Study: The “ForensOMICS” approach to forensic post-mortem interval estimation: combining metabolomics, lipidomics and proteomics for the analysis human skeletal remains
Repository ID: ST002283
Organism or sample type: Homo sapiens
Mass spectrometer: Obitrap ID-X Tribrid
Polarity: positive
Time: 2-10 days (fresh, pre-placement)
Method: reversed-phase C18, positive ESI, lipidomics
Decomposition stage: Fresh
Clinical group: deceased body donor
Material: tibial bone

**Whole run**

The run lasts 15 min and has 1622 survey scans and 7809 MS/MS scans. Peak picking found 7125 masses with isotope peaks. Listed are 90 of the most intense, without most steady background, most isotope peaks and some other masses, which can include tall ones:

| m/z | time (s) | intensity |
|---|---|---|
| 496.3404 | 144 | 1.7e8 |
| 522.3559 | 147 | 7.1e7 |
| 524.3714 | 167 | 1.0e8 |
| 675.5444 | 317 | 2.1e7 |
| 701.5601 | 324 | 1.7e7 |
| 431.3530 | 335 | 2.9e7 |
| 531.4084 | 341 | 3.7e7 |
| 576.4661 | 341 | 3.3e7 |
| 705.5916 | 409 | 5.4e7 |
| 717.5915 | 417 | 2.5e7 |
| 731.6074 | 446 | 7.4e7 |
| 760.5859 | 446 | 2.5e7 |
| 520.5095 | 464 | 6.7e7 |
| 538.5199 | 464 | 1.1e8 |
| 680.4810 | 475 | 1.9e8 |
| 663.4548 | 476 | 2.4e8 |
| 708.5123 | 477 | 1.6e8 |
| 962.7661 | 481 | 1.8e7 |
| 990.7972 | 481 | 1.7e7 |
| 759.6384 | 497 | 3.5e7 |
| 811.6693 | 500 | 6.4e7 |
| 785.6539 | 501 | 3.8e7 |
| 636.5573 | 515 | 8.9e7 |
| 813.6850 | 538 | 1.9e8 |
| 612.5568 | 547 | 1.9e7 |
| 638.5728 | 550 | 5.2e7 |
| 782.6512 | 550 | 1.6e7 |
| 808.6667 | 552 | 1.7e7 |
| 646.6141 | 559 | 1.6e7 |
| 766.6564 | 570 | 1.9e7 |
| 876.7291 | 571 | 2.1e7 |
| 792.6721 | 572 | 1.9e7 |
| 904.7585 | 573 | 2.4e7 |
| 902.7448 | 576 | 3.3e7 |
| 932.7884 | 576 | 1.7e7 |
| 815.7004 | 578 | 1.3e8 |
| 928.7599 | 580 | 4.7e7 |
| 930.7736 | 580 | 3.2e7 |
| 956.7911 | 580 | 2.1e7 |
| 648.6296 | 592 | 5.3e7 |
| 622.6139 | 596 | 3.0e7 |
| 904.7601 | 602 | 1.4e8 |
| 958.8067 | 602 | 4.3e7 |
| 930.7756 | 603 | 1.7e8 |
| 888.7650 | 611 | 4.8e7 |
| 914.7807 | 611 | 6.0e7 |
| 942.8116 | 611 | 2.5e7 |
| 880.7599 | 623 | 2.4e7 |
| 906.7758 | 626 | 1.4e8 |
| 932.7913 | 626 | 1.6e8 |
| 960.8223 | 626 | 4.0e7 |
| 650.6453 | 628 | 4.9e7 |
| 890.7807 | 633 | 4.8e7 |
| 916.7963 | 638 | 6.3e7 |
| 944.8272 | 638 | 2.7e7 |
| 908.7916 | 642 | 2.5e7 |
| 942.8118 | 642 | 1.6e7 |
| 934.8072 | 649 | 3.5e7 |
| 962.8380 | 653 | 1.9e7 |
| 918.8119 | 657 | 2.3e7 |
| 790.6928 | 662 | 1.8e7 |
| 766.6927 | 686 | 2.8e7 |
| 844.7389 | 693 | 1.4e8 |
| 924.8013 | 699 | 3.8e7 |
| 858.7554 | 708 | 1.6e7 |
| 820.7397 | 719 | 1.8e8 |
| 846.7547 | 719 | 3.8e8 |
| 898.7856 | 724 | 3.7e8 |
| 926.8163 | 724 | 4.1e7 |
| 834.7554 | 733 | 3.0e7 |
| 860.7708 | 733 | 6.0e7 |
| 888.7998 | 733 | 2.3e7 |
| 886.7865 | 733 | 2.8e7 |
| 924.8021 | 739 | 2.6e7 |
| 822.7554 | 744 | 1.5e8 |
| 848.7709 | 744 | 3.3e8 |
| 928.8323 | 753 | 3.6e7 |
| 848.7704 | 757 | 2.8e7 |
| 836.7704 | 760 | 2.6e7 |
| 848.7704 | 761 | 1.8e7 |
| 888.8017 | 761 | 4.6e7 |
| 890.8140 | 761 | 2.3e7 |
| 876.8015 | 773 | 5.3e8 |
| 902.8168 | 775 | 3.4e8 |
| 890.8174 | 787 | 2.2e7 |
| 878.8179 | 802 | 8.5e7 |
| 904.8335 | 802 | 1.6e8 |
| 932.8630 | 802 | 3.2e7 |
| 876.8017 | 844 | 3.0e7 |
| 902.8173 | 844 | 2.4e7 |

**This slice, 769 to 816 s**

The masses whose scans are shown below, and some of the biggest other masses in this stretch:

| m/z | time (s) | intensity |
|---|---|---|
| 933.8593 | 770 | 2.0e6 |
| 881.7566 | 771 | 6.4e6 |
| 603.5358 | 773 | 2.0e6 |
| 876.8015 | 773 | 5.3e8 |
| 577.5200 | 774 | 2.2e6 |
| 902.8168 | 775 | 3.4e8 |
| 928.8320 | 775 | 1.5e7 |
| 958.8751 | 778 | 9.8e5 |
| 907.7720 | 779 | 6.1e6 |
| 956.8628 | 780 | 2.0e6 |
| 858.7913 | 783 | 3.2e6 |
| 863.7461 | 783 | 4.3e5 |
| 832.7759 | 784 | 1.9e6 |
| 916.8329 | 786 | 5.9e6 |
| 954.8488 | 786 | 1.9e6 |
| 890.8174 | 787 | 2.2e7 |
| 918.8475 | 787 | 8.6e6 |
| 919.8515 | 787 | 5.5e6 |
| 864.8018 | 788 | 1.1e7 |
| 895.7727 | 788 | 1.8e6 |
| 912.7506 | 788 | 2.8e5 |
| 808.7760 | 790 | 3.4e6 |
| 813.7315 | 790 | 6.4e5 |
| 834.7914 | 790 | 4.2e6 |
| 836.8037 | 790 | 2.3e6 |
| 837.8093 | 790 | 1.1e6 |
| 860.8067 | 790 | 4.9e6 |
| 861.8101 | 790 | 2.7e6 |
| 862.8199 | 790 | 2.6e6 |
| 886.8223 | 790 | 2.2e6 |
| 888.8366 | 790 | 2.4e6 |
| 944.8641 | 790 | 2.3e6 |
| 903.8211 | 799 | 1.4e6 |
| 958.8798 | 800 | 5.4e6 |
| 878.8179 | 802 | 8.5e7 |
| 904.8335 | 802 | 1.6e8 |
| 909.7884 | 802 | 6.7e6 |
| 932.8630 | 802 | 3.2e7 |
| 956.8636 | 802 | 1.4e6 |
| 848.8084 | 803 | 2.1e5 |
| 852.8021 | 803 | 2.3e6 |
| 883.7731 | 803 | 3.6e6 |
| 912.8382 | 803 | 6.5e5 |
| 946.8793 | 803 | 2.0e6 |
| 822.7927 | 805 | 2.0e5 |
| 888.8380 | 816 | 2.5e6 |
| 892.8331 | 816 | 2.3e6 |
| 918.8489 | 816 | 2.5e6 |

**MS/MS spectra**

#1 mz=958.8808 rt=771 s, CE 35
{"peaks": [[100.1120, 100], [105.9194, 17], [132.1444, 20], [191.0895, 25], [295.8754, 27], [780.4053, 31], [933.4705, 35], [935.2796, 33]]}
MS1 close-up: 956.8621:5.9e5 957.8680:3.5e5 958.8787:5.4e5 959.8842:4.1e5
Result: Best ion formula, uncertain: C61H116NO6+. Some main peaks are unassigned, so the spectrum may be mixed.

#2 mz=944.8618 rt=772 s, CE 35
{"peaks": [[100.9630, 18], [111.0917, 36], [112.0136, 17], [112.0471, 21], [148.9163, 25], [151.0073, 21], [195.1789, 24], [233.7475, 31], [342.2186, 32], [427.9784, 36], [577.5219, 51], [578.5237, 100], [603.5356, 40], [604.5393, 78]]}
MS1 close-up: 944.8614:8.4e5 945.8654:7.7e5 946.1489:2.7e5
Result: Ion formula C60H114NO6+; adduct and structure open.

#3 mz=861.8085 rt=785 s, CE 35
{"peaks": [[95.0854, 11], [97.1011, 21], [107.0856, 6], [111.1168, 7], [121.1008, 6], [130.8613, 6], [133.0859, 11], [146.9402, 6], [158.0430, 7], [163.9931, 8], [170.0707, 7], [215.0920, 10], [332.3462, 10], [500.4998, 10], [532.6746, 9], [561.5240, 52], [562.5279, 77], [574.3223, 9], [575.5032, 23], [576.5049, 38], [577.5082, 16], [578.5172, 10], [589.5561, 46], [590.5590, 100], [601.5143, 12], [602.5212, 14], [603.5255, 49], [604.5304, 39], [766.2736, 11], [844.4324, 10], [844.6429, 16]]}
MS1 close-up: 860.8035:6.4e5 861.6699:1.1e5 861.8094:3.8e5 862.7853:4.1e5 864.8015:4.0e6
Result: Best ion formula, uncertain: C55H106NO5+. The selected precursor is its M+1 isotope peak.

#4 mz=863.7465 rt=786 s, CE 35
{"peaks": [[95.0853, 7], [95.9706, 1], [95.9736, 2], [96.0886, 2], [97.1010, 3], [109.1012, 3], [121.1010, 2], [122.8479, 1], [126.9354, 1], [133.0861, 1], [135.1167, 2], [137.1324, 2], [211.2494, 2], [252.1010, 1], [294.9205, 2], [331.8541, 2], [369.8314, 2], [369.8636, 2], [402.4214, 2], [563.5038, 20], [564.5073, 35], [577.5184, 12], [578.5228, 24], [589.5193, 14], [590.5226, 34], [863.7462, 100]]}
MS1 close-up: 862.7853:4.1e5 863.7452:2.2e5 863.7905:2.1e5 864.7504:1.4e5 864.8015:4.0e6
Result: Best ion formula, uncertain: C55H100NaO5+. This ion alone may not settle the call. (p = 0.68)

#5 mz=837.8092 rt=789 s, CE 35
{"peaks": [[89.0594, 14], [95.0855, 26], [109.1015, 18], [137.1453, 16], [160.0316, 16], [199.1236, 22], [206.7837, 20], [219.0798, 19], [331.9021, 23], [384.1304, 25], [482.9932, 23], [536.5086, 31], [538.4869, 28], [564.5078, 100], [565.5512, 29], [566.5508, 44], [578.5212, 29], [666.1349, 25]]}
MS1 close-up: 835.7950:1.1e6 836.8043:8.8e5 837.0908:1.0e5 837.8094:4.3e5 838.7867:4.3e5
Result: Fragments with one fitting formula: 109.1015 C8H13+, 95.0855 C7H11+, 89.0594 C4H9O2+.

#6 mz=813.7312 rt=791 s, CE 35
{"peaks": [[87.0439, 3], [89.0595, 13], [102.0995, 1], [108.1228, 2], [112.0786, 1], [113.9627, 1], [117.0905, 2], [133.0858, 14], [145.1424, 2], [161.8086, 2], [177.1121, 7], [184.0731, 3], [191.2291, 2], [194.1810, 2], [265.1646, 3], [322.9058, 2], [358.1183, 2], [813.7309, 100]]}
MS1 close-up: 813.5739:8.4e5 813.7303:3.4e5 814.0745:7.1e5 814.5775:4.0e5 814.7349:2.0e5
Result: Best ion formula, uncertain: C51H98NaO5+. The spectrum may be mixed.

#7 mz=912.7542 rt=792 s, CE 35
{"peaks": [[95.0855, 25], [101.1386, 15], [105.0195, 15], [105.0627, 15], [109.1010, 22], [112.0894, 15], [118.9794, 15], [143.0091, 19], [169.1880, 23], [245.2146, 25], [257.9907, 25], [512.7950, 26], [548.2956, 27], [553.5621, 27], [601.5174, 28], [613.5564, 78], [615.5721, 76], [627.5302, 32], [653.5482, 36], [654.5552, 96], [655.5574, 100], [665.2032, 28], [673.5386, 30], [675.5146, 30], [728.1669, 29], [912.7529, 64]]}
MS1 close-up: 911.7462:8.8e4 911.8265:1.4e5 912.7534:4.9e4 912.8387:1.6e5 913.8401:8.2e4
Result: Fragments with one fitting formula: 109.1010 C8H13+, 95.0855 C7H11+. The spectrum may be mixed.

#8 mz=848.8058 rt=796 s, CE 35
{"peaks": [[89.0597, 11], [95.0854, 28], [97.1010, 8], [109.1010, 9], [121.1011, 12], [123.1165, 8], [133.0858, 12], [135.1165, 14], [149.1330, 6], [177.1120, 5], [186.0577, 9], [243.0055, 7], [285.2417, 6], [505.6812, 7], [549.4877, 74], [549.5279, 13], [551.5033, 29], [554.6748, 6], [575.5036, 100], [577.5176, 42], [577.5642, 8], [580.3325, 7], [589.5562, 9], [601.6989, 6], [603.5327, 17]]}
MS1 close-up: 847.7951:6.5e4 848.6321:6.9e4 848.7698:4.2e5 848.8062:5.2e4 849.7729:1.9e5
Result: Best ion formula, uncertain: C54H106NO5+. This scan alone may not settle the call. (p = 0.79) The spectrum may be mixed.

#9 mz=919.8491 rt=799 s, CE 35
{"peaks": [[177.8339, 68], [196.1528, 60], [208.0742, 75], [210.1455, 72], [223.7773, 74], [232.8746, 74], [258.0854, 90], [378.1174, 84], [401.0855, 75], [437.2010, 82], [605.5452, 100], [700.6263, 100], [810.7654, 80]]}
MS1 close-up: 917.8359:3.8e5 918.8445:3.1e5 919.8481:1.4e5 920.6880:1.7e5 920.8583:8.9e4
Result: Ion formula C58H112NO6+; adduct and structure open. The selected precursor is its M+1 isotope peak.

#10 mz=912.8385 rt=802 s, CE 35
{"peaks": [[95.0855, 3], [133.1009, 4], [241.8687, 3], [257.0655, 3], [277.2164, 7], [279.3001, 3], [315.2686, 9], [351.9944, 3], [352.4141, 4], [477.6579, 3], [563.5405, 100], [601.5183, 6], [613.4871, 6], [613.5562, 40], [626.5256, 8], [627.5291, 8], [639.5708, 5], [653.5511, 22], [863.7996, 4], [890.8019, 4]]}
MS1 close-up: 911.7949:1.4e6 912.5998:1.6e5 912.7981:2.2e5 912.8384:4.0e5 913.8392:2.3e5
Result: Likely formula C59H106O5 ([M+NH4]+, ion C59H110NO5+). (p = 0.96) Likely class: Glycerolipids.

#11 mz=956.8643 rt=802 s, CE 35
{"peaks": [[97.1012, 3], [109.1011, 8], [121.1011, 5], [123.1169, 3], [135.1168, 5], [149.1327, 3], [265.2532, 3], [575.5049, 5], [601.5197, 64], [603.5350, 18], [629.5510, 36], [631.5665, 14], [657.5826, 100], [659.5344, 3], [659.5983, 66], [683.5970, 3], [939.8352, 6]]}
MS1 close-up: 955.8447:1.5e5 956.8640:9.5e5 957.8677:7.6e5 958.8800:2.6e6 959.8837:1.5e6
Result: Level 3: TG 58:4 | C61H110O6 | [M+NH4]+. Only the total of carbons and double bonds is known.

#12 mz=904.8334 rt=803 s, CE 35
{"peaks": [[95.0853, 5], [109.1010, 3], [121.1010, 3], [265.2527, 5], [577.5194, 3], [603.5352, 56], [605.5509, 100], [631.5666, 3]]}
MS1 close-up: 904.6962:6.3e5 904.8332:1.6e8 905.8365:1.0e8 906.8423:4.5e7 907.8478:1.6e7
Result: Level 3: TG 54:2 | C57H106O6 | [M+NH4]+. Sum composition; the individual chains are not resolved.

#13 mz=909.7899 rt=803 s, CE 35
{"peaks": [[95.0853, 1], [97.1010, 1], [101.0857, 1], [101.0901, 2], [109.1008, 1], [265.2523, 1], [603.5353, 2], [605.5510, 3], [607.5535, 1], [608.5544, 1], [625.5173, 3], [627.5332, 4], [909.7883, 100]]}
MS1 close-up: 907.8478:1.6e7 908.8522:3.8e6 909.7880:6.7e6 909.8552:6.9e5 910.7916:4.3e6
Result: Comes out with scan 12, and the two masses fit one molecule, C57H106O6, as [M+NH4]+ there and [M+Na]+ here. That would make the ion C57H106NaO6+.

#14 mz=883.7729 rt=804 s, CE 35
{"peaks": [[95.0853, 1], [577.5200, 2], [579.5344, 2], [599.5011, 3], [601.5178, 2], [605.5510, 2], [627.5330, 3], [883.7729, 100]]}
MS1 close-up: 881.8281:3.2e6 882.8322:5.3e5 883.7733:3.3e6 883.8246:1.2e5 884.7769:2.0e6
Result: Likely formula C55H104O6 ([M+Na]+, ion C55H104NaO6+). (p = 0.98) Likely class: Glycerolipids.

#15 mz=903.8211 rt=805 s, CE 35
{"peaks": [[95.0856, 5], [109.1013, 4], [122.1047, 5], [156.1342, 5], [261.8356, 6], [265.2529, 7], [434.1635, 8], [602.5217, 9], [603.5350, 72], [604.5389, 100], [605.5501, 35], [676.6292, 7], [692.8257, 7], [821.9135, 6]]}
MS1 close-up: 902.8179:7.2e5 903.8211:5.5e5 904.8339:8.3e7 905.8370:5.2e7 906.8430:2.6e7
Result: Ion formula C57H108NO6+; adduct and structure open. (p = 0.98) Likely class: Glycerolipids. The selected precursor is its M+1 isotope peak.

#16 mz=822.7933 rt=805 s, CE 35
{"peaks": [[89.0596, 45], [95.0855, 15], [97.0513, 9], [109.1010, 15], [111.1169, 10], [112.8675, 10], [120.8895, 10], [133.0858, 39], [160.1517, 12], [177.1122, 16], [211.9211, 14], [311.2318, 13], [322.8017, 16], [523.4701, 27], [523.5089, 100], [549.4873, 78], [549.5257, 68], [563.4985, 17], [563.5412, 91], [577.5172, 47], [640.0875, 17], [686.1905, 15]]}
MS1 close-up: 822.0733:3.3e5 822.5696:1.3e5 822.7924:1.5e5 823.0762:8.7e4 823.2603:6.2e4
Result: Best ion formula, uncertain: C52H104NO5+.

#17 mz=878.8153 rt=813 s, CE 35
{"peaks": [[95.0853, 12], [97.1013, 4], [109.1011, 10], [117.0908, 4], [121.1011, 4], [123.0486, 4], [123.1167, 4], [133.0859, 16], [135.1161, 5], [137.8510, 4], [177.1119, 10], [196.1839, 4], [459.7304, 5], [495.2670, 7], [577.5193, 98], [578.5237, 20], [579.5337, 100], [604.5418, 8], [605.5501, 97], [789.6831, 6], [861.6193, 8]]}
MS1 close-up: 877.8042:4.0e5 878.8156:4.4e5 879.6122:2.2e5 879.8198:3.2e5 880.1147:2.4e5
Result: Appears at about the same time as scan 14, and together they fit one molecule, C55H104O6, as [M+Na]+ there and [M+NH4]+ here. [M+NH4]+ of TG 52:1, C55H104O6 (rule-based lipid annotation).

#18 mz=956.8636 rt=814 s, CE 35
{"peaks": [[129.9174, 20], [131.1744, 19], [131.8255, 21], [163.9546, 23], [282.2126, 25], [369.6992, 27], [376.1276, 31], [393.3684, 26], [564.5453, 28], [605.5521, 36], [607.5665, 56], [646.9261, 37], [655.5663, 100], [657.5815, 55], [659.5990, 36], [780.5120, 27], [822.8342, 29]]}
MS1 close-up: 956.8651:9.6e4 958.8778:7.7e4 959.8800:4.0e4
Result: Lipid: TG 58:4 (C61H110O6, [M+NH4]+).

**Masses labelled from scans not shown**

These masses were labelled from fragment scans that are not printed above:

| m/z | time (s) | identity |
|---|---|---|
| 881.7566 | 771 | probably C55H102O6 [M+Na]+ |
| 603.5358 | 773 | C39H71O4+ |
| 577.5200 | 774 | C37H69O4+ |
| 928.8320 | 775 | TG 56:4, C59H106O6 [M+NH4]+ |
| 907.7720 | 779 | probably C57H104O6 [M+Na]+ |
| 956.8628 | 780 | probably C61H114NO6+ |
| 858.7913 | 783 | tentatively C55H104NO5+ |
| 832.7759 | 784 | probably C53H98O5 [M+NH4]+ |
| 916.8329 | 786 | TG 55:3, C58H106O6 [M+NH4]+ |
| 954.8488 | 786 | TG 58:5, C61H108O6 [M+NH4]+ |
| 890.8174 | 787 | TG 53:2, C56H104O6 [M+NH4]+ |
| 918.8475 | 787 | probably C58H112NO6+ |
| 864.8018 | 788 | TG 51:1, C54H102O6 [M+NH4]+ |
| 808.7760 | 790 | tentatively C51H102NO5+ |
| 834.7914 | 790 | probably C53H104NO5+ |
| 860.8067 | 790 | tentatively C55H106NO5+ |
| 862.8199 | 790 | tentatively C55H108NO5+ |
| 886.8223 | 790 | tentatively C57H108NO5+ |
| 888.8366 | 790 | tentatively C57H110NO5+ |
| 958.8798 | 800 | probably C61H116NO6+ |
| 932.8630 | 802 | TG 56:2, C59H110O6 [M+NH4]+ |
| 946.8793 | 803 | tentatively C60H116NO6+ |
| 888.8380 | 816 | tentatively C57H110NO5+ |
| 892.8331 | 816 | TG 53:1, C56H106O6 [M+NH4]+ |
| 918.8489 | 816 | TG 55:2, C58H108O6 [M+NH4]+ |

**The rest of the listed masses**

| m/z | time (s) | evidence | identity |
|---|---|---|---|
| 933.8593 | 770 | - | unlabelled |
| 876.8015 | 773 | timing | probably [M+NH4]+ of the molecule that gives 881.7566 (C55H102O6) |
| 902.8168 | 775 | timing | probably [M+NH4]+ of the molecule that gives 907.7720 (C57H104O6) |
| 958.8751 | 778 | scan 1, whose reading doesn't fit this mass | unlabelled |
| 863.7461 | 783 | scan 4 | tentatively C55H100NaO5+ |
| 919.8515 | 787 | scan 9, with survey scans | probably an isotope peak of 918.8475 |
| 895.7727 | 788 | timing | probably [M+Na]+ of the molecule that gives 890.8174 (TG 53:2) |
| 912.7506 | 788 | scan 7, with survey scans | probably an isotope peak of 911.7464 |
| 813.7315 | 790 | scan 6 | tentatively C51H98NaO5+ (the spectrum may be mixed) |
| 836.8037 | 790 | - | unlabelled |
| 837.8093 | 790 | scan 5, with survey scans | probably an isotope peak of 836.8037 |
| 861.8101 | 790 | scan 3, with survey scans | probably an isotope peak of 860.8067 |
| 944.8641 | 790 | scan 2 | probably C60H114NO6+ |
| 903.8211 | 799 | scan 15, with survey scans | probably an isotope peak of 902.8168 |
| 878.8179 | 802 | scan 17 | TG 52:1, C55H104O6 [M+NH4]+ |
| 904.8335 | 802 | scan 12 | TG 54:2, C57H106O6 [M+NH4]+ |
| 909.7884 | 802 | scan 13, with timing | probably [M+Na]+ of the molecule that gives 904.8335 (TG 54:2) |
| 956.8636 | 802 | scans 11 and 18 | TG 58:4, C61H110O6 [M+NH4]+ |
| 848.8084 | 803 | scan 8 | tentatively C54H106NO5+ (the spectrum may be mixed) |
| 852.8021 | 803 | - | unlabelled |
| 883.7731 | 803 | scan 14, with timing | probably [M+Na]+ of the molecule that gives 878.8179 (TG 52:1) |
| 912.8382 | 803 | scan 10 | probably C59H106O5 [M+NH4]+ |
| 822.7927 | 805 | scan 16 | tentatively C52H104NO5+ |

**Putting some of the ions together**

- At 771 s, 2 masses probably come from one molecule, C55H102O6: 881.7566 [M+Na]+ and 876.8015 [M+NH4]+.
- At 779 s, 2 masses probably come from one molecule, C57H104O6: 907.7720 [M+Na]+ and 902.8168 [M+NH4]+.
- At 787 s, 2 masses probably come from one molecule, TG 53:2 (C56H104O6): 890.8174 [M+NH4]+ and 895.7727 [M+Na]+.
- At 802 s, 2 masses probably come from one molecule, TG 54:2 (C57H106O6): 904.8335 [M+NH4]+ and 909.7884 [M+Na]+.
- At 802 s, 2 masses probably come from one molecule, TG 52:1 (C55H104O6): 878.8179 [M+NH4]+ and 883.7731 [M+Na]+.